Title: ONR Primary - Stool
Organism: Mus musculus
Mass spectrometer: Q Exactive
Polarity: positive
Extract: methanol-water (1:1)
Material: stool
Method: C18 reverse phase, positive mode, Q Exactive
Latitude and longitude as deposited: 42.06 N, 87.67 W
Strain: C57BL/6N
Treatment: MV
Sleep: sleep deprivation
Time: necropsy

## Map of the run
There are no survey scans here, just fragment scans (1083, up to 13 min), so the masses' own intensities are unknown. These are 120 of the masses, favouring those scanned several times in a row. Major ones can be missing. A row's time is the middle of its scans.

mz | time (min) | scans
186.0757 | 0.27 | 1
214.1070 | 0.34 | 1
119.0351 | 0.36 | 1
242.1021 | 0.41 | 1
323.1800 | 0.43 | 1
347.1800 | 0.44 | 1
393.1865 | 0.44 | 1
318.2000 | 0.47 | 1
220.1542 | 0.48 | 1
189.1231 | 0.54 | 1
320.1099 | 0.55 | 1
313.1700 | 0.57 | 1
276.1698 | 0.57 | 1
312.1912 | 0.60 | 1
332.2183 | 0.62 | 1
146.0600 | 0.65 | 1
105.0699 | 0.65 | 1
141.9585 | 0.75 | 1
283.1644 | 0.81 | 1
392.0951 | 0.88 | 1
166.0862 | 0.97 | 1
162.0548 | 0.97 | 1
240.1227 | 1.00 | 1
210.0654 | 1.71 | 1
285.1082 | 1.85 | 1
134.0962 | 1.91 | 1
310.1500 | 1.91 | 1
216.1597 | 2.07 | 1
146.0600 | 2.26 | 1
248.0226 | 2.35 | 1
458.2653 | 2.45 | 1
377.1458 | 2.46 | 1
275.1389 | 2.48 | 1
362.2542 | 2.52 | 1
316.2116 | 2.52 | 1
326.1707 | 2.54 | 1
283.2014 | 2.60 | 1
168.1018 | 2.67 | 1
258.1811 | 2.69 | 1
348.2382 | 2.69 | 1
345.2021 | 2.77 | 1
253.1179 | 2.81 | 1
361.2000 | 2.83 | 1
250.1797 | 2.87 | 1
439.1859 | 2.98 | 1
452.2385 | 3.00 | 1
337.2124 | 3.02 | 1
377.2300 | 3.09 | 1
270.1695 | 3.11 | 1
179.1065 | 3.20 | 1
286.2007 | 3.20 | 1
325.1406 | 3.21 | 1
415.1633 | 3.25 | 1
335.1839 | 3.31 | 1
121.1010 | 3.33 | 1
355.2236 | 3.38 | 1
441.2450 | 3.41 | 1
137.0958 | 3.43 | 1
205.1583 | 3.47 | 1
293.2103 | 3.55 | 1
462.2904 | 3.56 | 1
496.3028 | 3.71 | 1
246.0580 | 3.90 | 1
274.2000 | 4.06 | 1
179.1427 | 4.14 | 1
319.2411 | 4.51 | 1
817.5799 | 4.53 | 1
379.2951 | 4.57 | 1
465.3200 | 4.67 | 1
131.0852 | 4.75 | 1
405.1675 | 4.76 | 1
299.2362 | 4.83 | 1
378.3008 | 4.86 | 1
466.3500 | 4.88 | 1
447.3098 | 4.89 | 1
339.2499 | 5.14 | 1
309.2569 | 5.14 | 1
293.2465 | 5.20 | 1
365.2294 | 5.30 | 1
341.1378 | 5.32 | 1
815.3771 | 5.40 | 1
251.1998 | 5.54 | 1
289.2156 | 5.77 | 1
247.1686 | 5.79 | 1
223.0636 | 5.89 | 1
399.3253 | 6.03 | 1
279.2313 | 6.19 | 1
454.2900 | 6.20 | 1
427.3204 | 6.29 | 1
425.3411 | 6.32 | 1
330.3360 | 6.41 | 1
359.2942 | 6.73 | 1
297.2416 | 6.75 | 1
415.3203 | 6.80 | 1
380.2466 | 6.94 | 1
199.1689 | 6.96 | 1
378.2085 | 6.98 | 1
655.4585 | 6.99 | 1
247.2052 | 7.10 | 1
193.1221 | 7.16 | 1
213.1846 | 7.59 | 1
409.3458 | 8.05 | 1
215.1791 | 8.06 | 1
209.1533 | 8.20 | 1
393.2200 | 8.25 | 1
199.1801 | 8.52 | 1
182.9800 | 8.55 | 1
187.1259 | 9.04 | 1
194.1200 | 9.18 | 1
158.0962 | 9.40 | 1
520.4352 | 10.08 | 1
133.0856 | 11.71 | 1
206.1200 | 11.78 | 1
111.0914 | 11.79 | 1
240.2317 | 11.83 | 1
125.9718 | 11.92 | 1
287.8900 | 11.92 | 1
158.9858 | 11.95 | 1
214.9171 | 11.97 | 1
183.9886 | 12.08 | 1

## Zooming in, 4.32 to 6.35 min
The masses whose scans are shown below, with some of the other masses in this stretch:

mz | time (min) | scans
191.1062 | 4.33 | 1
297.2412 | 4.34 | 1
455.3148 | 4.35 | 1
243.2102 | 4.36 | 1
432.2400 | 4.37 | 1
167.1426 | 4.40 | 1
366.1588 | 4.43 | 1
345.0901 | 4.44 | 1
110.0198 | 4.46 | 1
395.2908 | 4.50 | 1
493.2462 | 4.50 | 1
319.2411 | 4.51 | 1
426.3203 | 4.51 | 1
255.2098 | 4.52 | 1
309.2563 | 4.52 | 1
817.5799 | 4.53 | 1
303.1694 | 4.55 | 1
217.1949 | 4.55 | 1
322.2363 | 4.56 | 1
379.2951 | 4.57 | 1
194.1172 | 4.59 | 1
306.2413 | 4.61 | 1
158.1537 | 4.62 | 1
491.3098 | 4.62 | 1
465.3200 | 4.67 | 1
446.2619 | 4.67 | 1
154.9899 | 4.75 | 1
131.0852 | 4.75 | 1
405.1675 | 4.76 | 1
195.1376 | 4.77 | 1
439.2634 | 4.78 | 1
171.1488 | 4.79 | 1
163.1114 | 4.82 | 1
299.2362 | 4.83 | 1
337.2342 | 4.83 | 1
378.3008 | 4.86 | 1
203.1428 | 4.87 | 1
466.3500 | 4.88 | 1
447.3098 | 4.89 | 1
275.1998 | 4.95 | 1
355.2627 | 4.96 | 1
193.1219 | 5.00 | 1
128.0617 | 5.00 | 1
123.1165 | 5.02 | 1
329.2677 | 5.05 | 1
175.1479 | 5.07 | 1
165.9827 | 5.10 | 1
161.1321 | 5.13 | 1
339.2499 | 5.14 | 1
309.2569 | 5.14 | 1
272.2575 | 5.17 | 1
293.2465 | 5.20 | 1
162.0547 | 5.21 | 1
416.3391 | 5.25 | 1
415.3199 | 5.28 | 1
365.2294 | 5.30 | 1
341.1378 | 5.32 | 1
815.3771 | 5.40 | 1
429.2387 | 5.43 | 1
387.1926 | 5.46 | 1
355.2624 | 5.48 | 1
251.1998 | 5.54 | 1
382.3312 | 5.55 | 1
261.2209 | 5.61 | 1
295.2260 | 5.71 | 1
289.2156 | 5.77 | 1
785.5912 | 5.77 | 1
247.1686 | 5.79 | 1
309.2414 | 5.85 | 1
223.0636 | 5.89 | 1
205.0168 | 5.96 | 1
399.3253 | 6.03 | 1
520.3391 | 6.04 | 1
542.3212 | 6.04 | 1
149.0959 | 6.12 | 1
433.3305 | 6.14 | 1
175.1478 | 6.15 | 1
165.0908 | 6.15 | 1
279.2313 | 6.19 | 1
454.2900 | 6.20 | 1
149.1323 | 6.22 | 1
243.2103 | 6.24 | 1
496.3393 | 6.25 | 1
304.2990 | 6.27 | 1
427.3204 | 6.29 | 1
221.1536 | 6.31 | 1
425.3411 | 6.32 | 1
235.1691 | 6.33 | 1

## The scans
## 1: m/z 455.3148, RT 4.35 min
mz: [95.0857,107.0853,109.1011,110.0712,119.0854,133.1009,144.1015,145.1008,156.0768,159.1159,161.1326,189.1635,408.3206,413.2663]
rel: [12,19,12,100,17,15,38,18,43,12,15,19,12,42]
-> By mass alone: 161.1326 C12H17+, 159.1159 C12H15+, 156.0768 C6H10N3O2+, 145.1008 C11H13+, 144.1015 C7H14NO2+, 133.1009 C10H13+, 119.0854 C9H11+, 110.0712 C5H8N3+, 109.1011 C8H13+, 107.0853 C8H11+, 95.0857 C7H11+. Formula: undetermined. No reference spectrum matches.

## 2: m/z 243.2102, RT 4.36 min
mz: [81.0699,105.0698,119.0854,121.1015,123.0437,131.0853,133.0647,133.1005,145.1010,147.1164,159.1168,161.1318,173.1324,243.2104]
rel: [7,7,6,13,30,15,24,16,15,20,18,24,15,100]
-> The ion is C18H27+.
Fragment ions: 243.2104: C18H27+ (precursor); 173.1324: C13H17+ (C5H10 lost); 161.1318: C12H17+ (C6H10 lost); 159.1168: C12H15+ (C6H12 lost); 147.1164: C11H15+ (C7H12 lost); 145.1010: C11H13+ (C7H14 lost); 133.1005: C10H13+; 131.0853: C10H11+; 121.1015: C9H13+; 119.0854: C9H11+; 105.0698: C8H9+; 81.0699: C6H9+

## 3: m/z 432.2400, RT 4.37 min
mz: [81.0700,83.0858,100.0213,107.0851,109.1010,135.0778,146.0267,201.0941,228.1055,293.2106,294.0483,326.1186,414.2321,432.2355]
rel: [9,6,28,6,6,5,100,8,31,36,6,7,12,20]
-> Ion formula probably C21H38NO6S+. This scan alone may not settle the call.
Fragment ions: 414.2321: C21H36NO5S+ (H2O lost); 293.2106: C18H29O3+; 228.1055: C11H18NO2S+; 201.0941: C10H17O2S+; 146.0267: C5H8NO2S+; 109.1010: C8H13+; 107.0851: C8H11+; 100.0213: C4H6NS+; 83.0858: C6H11+; 81.0700: C6H9+

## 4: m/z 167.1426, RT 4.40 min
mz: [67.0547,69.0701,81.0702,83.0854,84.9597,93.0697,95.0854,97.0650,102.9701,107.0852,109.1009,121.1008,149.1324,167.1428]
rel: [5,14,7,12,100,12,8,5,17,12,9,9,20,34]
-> The ion is C11H19O+. Much of the strong signal is not assigned to this ion.

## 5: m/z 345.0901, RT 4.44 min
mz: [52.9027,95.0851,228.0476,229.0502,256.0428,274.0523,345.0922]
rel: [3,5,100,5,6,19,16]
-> Ion C17H17N2O4S+, likely [M+H]+ of C17H16N2O4S; structure open. This scan alone may not settle the call.
Fragment ions: 345.0922: C17H17N2O4S+ (precursor); 274.0523: C14H12NO3S+ (C3H5NO lost); 256.0428: C14H10NO2S+ (C3H7NO2 lost); 228.0476: C13H10NOS+; 95.0851: C7H11+

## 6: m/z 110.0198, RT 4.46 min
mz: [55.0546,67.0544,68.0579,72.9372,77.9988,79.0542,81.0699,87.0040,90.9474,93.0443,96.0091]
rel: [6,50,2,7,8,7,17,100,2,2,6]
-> Formula: undetermined. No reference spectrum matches.

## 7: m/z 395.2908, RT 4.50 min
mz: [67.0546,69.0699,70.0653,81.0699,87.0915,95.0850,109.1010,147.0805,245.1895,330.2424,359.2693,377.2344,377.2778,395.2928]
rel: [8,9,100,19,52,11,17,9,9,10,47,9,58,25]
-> Ion C22H39N2O4+, likely [M+H]+ of C22H38N2O4; structure open.
Fragment ions: 395.2928: C22H39N2O4+ (precursor); 377.2778: C22H37N2O3+ (H2O lost); 359.2693: C22H35N2O2+ (2 H2O lost); 330.2424: C21H32NO2+; 245.1895: C17H25O+; 147.0805: C10H11O+; 109.1010: C8H13+; 95.0850: C7H11+; 87.0915: C4H11N2+; 81.0699: C6H9+; 70.0653: C4H8N+; 69.0699: C5H9+; 67.0546: C5H7+

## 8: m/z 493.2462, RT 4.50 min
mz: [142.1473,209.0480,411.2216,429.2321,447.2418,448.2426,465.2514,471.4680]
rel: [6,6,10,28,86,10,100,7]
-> Neutral losses: CO to 465.2514, CH2O2 to 447.2418, CH2O2 + H2O to 429.2321. Candidate ion formulas, none certain: C23H43O7P2+ 0.32. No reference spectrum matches.

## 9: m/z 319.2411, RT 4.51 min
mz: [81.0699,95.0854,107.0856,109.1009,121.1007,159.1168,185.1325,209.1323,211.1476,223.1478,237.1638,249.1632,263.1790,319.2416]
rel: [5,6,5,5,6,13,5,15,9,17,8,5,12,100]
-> Ion formula probably C24H31+.
Fragment ions: 319.2416: C24H31+ (precursor); 263.1790: C20H23+ (C4H8 lost); 249.1632: C19H21+ (C5H10 lost); 237.1638: C18H21+ (C6H10 lost); 223.1478: C17H19+ (C7H12 lost); 211.1476: C16H19+; 209.1323: C16H17+; 185.1325: C14H17+; 159.1168: C12H15+; 121.1007: C9H13+; 109.1009: C8H13+; 107.0856: C8H11+; 95.0854: C7H11+; 81.0699: C6H9+

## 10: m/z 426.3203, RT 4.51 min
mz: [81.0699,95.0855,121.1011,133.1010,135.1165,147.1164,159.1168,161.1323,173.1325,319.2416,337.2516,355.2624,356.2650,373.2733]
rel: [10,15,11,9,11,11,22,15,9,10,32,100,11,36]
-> Likely Muricholic acid, CC(CCC(=O)O)C1CCC2C3C(O)C(O)C4CC(O)CCC4(C)C3CCC12C (C24H40O5, [M+NH4]+).
Fragment ions: 373.2733: C24H37O3+ (2 H2O + NH3 lost); 355.2624: C24H35O2+; 337.2516: C24H33O+; 173.1325: C13H17+; 161.1323: C12H17+; 159.1168: C12H15+; 147.1164: C11H15+; 135.1165: C10H15+; 133.1010: C10H13+; 121.1011: C9H13+; 95.0855: C7H11+; 81.0699: C6H9+
Chance of each structure for C24H40O5 [M+NH4]+: 73% Muricholic acid, CC(CCC(=O)O)C1CCC2C3C(O)C(O)C4CC(O)CCC4(C)C3CCC12C; 5% CC(CCC(=O)O)C1CCC2C3C(O)CC4CC(O)CCC4(C)C3C(O)CC12C; 22% other

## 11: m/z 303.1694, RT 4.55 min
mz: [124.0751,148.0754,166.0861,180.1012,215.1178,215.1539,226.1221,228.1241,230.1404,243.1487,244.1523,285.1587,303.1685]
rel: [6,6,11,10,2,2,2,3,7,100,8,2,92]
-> Tentatively CCC1=C(C)C(=O)NC1=Cc1[nH]c(C)c(CCC(=O)O)c1C or a related isomer (C17H22N2O3, [M+H]+).
Fragment ions: 303.1685: C17H23N2O3+ (precursor); 243.1487: C15H19N2O+ (C2H4O2 lost); 180.1012: C10H14NO2+; 166.0861: C9H12NO2+; 148.0754: C9H10NO+; 124.0751: C7H10NO+
Chance of each structure for C17H22N2O3 [M+H]+: 29% CCC1=C(C)C(=O)NC1=Cc1[nH]c(C)c(CCC(=O)O)c1C; 5% CCC1=C(CC)C(=Cc2[nH]cc(CCC(=O)O)c2C)NC1=O; 4% CCC1=C(C)C(=O)NC1=Cc1cc(C)c(CCCC(=O)O)[nH]1; 62% other

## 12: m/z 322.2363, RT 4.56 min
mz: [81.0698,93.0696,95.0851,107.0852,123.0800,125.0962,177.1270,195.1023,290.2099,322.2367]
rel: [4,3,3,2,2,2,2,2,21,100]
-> Ion formula probably C19H32NO3+. This scan alone may not settle the call.
Fragment ions: 322.2367: C19H32NO3+ (precursor); 290.2099: C18H28NO2+ (CH4O lost); 195.1023: C11H15O3+; 177.1270: C12H17O+; 125.0962: C8H13O+; 123.0800: C8H11O+; 107.0852: C8H11+; 95.0851: C7H11+; 93.0696: C7H9+; 81.0698: C6H9+
Chance of each structure for C19H28O3 [M+NH4]+: 13% 7a hydroxy dhea, CC12CCC3C(C(O)C=C4CC(O)CCC43C)C1CCC2=O; 87% other

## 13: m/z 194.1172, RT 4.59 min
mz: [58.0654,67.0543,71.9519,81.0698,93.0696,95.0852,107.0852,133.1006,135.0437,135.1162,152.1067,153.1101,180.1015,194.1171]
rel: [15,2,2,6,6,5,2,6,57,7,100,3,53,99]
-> Ion formula probably C11H16NO2+.
Fragment ions: 194.1171: C11H16NO2+ (precursor); 180.1015: C10H14NO2+ (CH2 lost); 152.1067: C9H14NO+ (C2H2O lost); 135.1162: C10H15+ (CHNO2 lost); 135.0437: C8H7O2+ (C3H9N lost); 133.1006: C10H13+ (CH3NO2 lost); 95.0852: C7H11+ (C4H5NO2 lost); 93.0696: C7H9+; 81.0698: C6H9+; 58.0654: C3H8N+

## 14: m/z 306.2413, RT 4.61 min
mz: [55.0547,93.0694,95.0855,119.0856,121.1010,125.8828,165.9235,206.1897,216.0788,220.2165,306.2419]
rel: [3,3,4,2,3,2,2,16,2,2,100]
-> The ion is C19H32NO2+. This scan alone may not settle the call.
Fragment ions: 306.2419: C19H32NO2+ (precursor); 206.1897: C14H24N+; 121.1010: C9H13+; 119.0856: C9H11+; 95.0855: C7H11+; 93.0694: C7H9+; 55.0547: C4H7+

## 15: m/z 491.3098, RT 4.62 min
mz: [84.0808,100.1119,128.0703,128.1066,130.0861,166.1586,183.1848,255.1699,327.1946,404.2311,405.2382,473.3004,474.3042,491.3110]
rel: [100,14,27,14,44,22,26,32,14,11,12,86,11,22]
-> Ion formula probably C27H43N2O6+.
Fragment ions: 491.3110: C27H43N2O6+ (precursor); 473.3004: C27H41N2O5+ (H2O lost); 405.2382: C22H33N2O5+ (C5H10O lost); 404.2311: C22H32N2O5+•; 327.1946: C21H27O3+; 255.1699: C13H23N2O3+; 183.1848: C11H23N2+; 166.1586: C11H20N+; 130.0861: C6H12NO2+; 128.1066: C7H14NO+; 128.0703: C6H10NO2+; 100.1119: C6H14N+; 84.0808: C5H10N+

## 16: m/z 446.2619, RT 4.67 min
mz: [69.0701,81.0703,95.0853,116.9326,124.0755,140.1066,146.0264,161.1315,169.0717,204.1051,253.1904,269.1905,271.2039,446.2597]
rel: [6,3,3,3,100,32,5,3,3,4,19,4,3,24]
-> By mass alone: 140.1066 C8H14NO+, 124.0755 C7H10NO+, 69.0701 C5H9+. Formula: undetermined. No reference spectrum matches.

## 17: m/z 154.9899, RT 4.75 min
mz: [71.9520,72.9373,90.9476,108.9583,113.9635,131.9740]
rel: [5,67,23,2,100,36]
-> Likely inorganic or metal-containing ion.

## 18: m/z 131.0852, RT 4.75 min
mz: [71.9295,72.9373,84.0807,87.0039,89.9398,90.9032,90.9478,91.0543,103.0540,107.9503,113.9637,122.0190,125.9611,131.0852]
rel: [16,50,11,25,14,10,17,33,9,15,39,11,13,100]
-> Neutral losses: C2H4 to 103.0540. By mass alone: 103.0540 C8H7+, 91.0543 C7H7+. Formula: undetermined. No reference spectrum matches.

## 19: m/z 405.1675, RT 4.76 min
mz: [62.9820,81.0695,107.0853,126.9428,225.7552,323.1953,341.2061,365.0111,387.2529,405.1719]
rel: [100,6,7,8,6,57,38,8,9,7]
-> By mass alone: 107.0853 C8H11+, 81.0695 C6H9+. Formula: undetermined. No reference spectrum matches.

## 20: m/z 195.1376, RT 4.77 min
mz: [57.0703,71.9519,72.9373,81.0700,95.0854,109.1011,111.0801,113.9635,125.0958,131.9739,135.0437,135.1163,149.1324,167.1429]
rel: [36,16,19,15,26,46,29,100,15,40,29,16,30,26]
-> Ion C12H19O2+, likely [M+H]+ of C12H18O2; structure open.
Fragment ions: 167.1429: C11H19O+ (CO lost); 149.1324: C11H17+ (CH2O2 lost); 135.1163: C10H15+ (C2H4O2 lost); 125.0958: C8H13O+ (C4H6O lost); 111.0801: C7H11O+ (C5H8O lost); 109.1011: C8H13+ (C4H6O2 lost); 95.0854: C7H11+; 81.0700: C6H9+; 57.0703: C4H9+

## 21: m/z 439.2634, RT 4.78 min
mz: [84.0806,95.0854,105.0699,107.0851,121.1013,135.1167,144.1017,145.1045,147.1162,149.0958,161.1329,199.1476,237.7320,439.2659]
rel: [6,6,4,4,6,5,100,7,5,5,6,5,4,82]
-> By mass alone: 161.1329 C12H17+, 149.0958 C10H13O+, 147.1162 C11H15+, 144.1017 C7H14NO2+, 121.1013 C9H13+, 95.0854 C7H11+, 84.0806 C5H10N+. Formula: undetermined. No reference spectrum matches.

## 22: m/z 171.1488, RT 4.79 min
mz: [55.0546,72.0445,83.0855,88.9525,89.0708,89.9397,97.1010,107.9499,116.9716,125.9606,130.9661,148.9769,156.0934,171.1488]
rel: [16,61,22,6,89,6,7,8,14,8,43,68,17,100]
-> [M+H]+ of C9H18N2O; best candidate, uncertain: 3-Cyclohexyl-1,1-dimethylurea, CN(C)C(=O)NC1CCCCC1.
Fragment ions: 171.1488: C9H19N2O+ (precursor); 97.1010: C7H13+ (C2H6N2O lost); 89.0708: C3H9N2O+ (C6H10 lost); 83.0855: C6H11+ (C3H8N2O lost); 72.0445: C3H6NO+ (C6H13N lost); 55.0546: C4H7+
Chance of each structure for C9H18N2O [M+H]+: 59% 3-Cyclohexyl-1,1-dimethylurea, CN(C)C(=O)NC1CCCCC1; 41% other

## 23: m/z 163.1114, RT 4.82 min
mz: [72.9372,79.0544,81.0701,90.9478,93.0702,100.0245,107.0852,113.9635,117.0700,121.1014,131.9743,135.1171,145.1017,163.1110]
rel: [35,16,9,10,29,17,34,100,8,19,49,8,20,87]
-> Ion formula probably C11H15O+.

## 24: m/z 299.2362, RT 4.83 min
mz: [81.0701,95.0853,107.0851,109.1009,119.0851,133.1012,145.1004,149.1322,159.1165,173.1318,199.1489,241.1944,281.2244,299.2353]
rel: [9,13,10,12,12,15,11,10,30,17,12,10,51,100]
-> The ion is C21H31O+. Class: Steroids and steroid derivatives.
Fragment ions: 299.2353: C21H31O+ (precursor); 241.1944: C18H25+ (C3H6O lost); 199.1489: C15H19+; 173.1318: C13H17+; 159.1165: C12H15+; 149.1322: C11H17+; 145.1004: C11H13+; 133.1012: C10H13+; 119.0851: C9H11+; 109.1009: C8H13+; 107.0851: C8H11+; 95.0853: C7H11+; 81.0701: C6H9+
Chance of each structure for C21H32O2 [M+H-H2O]+: 21% 5beta-pregnan-3,20-dione, CC(=O)C1CCC2C3CCC4CC(=O)CCC4(C)C3CCC12C; 7% CC(=O)C1CCC2C3CC=C4CCCCC4(C)C3C(O)CC12C; 3% CC(=O)C1CCC2C3CCC4CC=CCC4(C)C3CC(O)C12C (in silico); 69% other

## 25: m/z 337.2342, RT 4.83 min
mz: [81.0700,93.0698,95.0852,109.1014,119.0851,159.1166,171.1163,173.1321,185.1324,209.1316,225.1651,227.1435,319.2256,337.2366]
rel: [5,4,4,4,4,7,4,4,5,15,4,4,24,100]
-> By mass alone: 119.0851 C9H11+, 109.1014 C8H13+, 95.0852 C7H11+, 93.0698 C7H9+, 81.0700 C6H9+. Formula: undetermined. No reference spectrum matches.

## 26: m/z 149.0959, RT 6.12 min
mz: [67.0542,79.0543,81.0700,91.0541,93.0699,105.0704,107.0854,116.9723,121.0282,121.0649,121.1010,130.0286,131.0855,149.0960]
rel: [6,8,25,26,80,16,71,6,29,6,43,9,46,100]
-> The ion is C10H13O+.
Fragment ions: 149.0960: C10H13O+ (precursor); 131.0855: C10H11+ (H2O lost); 121.1010: C9H13+ (CO lost); 121.0649: C8H9O+ (C2H4 lost); 107.0854: C8H11+ (C2H2O lost); 105.0704: C8H9+ (C2H4O lost); 93.0699: C7H9+ (C3H4O lost); 91.0541: C7H7+ (C3H6O lost); 81.0700: C6H9+ (C4H4O lost); 79.0543: C6H7+ (C4H6O lost); 67.0542: C5H7+ (C5H6O lost)

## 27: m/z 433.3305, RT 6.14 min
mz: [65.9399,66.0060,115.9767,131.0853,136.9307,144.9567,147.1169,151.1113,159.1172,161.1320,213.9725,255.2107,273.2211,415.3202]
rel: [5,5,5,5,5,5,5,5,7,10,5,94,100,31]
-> The ion is C27H45O4+.
Fragment ions: 415.3202: C27H43O3+ (H2O lost); 273.2211: C19H29O+; 255.2107: C19H27+; 161.1320: C12H17+; 159.1172: C12H15+; 151.1113: C10H15O+; 147.1169: C11H15+; 131.0853: C10H11+

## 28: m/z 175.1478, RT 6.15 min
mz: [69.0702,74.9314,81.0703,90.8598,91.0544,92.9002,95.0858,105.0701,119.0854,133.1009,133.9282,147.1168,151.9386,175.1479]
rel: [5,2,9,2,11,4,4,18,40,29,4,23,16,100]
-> The ion is C13H19+.
Fragment ions: 175.1479: C13H19+ (precursor); 147.1168: C11H15+ (C2H4 lost); 133.1009: C10H13+ (C3H6 lost); 119.0854: C9H11+ (C4H8 lost); 105.0701: C8H9+ (C5H10 lost); 95.0858: C7H11+ (C6H8 lost); 91.0544: C7H7+ (C6H12 lost); 81.0703: C6H9+ (C7H10 lost); 69.0702: C5H9+

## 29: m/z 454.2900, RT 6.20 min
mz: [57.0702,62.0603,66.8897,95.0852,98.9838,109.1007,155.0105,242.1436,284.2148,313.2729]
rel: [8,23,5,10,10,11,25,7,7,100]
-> Level 3: LPE 16:0 | C21H44NO7P | [M+H]+.
Fragment ions: 313.2729: C19H37O3+; 155.0105: C3H8O5P+; 109.1007: C8H13+; 98.9838: H4O4P+; 95.0852: C7H11+; 62.0603: C2H8NO+; 57.0702: C4H9+

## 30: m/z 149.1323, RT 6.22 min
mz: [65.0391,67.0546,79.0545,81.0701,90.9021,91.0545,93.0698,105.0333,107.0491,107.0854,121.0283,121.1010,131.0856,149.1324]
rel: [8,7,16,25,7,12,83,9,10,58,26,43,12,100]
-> The ion is C11H17+.
Fragment ions: 149.1324: C11H17+ (precursor); 121.1010: C9H13+ (C2H4 lost); 107.0854: C8H11+ (C3H6 lost); 93.0698: C7H9+ (C4H8 lost); 91.0545: C7H7+ (C4H10 lost); 81.0701: C6H9+ (C5H8 lost); 79.0545: C6H7+ (C5H10 lost); 67.0546: C5H7+ (C6H10 lost); 65.0391: C5H5+ (C6H12 lost)

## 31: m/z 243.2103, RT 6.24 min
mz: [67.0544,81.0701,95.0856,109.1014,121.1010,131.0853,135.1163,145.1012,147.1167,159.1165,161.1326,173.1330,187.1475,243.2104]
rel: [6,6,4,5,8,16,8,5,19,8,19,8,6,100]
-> The ion is C18H27+.
Fragment ions: 243.2104: C18H27+ (precursor); 187.1475: C14H19+ (C4H8 lost); 173.1330: C13H17+ (C5H10 lost); 161.1326: C12H17+ (C6H10 lost); 159.1165: C12H15+ (C6H12 lost); 147.1167: C11H15+ (C7H12 lost); 145.1012: C11H13+ (C7H14 lost); 135.1163: C10H15+; 131.0853: C10H11+; 121.1010: C9H13+; 109.1014: C8H13+; 95.0856: C7H11+; 81.0701: C6H9+; 67.0544: C5H7+
Chance of each structure for C18H28O [M+H-H2O]+: 4% CCC=CCC=CCC=CC=CC(O)CC=CCC (in silico); 3% CCC=CCC=CC=CC(O)CC=CCC=CCC (in silico); 3% CCC=CCC=CCC=CCC=CC=CC(O)CC (in silico); 90% other

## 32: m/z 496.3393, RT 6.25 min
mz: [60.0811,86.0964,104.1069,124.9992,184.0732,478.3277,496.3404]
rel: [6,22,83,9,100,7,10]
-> LPC 16:0, C24H50NO7P, [M+H]+; lysophosphatidylcholine by its class-specific fragments. Branching and the place of the chain on the backbone are not determined.
Fragment ions: 496.3404: C24H51NO7P+ (precursor); 478.3277: C24H49NO6P+ (H2O lost); 184.0732: C5H15NO4P+; 124.9992: C2H6O4P+; 104.1069: C5H14NO+; 86.0964: C5H12N+; 60.0811: C3H10N+

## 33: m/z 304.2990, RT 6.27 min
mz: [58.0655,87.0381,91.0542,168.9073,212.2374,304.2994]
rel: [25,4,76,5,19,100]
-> Benzododecinium, CCCCCCCCCCCC[N+](C)(C)Cc1ccccc1 or a close isomer (C21H38N, [M]+).
Fragment ions: 304.2994: C21H38N+ (precursor); 212.2374: C14H30N+ (C7H8 lost); 91.0542: C7H7+; 58.0655: C3H8N+

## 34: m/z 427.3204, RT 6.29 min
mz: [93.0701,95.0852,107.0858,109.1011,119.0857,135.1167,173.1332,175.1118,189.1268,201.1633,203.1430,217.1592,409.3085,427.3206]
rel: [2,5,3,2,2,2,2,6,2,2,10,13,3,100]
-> The ion is C28H43O3+.
Fragment ions: 427.3206: C28H43O3+ (precursor); 409.3085: C28H41O2+ (H2O lost); 217.1592: C15H21O+; 203.1430: C14H19O+; 201.1633: C15H21+; 189.1268: C13H17O+; 175.1118: C12H15O+; 173.1332: C13H17+; 135.1167: C10H15+; 119.0857: C9H11+; 109.1011: C8H13+; 107.0858: C8H11+; 95.0852: C7H11+; 93.0701: C7H9+

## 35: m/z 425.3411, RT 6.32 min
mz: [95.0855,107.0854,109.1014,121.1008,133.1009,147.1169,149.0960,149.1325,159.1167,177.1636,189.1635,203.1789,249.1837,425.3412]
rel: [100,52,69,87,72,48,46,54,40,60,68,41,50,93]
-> Level 3: related to the [M+H]+ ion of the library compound, CC(=CCCC(C)C1CCC2(C)C3=CCC4C(C)(C)C(=O)CCC4(C)C3CCC12C)C(=O)O, with -CH2O (-30.0106 Da). So [M+H]+ of C29H44O2. The scaffold is a hypothesis.
Fragment ions: 425.3412: C29H45O2+ (precursor); 249.1837: C16H25O2+; 203.1789: C15H23+; 189.1635: C14H21+; 177.1636: C13H21+; 159.1167: C12H15+; 149.1325: C11H17+; 149.0960: C10H13O+; 147.1169: C11H15+; 133.1009: C10H13+; 121.1008: C9H13+; 109.1014: C8H13+; 107.0854: C8H11+; 95.0855: C7H11+

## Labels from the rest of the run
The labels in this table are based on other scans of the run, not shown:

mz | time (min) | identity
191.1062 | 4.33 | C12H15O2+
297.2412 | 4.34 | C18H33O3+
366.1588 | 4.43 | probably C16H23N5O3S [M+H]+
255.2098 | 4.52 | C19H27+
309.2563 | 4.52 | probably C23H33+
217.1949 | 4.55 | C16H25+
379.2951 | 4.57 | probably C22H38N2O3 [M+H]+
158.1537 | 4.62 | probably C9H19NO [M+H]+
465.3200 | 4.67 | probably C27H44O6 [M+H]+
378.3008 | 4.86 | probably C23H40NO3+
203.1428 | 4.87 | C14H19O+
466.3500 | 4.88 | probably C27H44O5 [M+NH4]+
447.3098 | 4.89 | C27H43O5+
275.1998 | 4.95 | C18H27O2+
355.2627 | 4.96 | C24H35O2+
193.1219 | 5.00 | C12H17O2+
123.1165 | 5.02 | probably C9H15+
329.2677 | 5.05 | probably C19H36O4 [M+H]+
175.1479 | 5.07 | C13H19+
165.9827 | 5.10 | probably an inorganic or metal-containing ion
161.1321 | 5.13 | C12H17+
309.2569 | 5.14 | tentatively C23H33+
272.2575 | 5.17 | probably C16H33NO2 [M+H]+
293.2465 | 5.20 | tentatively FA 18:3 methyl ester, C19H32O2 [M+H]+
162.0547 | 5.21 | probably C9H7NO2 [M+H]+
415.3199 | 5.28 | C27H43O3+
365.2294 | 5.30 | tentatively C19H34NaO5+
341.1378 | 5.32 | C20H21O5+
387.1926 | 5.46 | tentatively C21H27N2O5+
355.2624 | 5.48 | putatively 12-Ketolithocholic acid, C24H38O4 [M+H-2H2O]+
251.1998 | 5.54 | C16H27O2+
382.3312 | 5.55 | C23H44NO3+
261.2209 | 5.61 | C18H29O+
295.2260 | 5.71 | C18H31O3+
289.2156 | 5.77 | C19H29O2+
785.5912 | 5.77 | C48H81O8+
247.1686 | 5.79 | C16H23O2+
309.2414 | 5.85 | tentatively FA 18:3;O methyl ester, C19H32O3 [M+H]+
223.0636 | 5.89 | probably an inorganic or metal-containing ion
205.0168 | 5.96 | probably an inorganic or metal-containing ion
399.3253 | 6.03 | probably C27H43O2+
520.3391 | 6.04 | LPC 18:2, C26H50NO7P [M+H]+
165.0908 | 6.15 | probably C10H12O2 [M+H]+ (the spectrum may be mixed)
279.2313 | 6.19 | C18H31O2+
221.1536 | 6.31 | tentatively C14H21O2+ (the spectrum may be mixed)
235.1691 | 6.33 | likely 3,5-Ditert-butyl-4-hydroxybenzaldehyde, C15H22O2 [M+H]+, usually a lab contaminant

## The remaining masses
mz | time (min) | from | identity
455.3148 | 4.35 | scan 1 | unassigned
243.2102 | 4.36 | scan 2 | C18H27+
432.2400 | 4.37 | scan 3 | tentatively C21H38NO6S+
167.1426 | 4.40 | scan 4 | probably C11H19O+ (the spectrum may be mixed)
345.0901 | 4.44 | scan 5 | probably C17H16N2O4S [M+H]+
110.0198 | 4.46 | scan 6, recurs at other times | unassigned (perhaps background, or a peak's tail)
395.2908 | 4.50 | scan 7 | probably C22H38N2O4 [M+H]+
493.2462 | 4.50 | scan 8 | unassigned
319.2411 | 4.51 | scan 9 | tentatively C24H31+
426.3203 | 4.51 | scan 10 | likely Muricholic acid, C24H40O5 [M+NH4]+
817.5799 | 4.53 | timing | probably [2M+H]+ of the molecule that gives 426.3203 (likely Muricholic acid)
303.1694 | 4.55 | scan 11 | tentatively CCC1=C(C)C(=O)NC1=Cc1[nH]c(C)c(CCC(=O)O)c1C or an isomer, C17H22N2O3 [M+H]+
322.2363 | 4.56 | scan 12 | tentatively C19H32NO3+
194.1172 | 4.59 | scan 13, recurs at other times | tentatively C11H16NO2+ (perhaps background, or a peak's tail)
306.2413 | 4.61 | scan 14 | probably C19H32NO2+
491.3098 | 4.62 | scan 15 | tentatively C27H43N2O6+
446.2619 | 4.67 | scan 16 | unassigned
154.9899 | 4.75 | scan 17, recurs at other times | probably an inorganic or metal-containing ion (perhaps background, or a peak's tail)
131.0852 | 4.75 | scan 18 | unassigned
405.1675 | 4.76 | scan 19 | unassigned
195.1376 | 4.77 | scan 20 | probably C12H18O2 [M+H]+
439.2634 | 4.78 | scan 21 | unassigned
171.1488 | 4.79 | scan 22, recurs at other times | tentatively 3-Cyclohexyl-1,1-dimethylurea, C9H18N2O [M+H]+ (perhaps background, or a peak's tail)
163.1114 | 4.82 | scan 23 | tentatively C11H15O+
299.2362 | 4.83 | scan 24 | C21H31O+
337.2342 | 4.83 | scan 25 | unassigned
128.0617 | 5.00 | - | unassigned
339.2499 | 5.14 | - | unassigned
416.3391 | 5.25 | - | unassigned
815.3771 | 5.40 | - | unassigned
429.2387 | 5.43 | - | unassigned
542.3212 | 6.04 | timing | probably [M+Na]+ of the molecule that gives 520.3391 (LPC 18:2)
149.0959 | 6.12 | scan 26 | C10H13O+
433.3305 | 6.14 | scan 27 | C27H45O4+
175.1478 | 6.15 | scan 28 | C13H19+
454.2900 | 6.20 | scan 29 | LPE 16:0, C21H44NO7P [M+H]+
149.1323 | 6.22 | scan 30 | C11H17+
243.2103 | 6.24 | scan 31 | C18H27+
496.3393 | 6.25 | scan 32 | LPC 16:0, C24H50NO7P [M+H]+
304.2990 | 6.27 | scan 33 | Benzododecinium or an isomer, C21H38N [M]+, usually a lab contaminant
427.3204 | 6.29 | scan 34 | C28H43O3+
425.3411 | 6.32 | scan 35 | probably C29H44O2 [M+H]+

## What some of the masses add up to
- At 4.51 min, 2 masses probably come from one molecule, likely Muricholic acid (C24H40O5): 426.3203 [M+NH4]+ and 817.5799 [2M+H]+.
- At 6.04 min, 2 masses probably come from one molecule, LPC 18:2 (C26H50NO7P): 520.3391 [M+H]+ and 542.3212 [M+Na]+.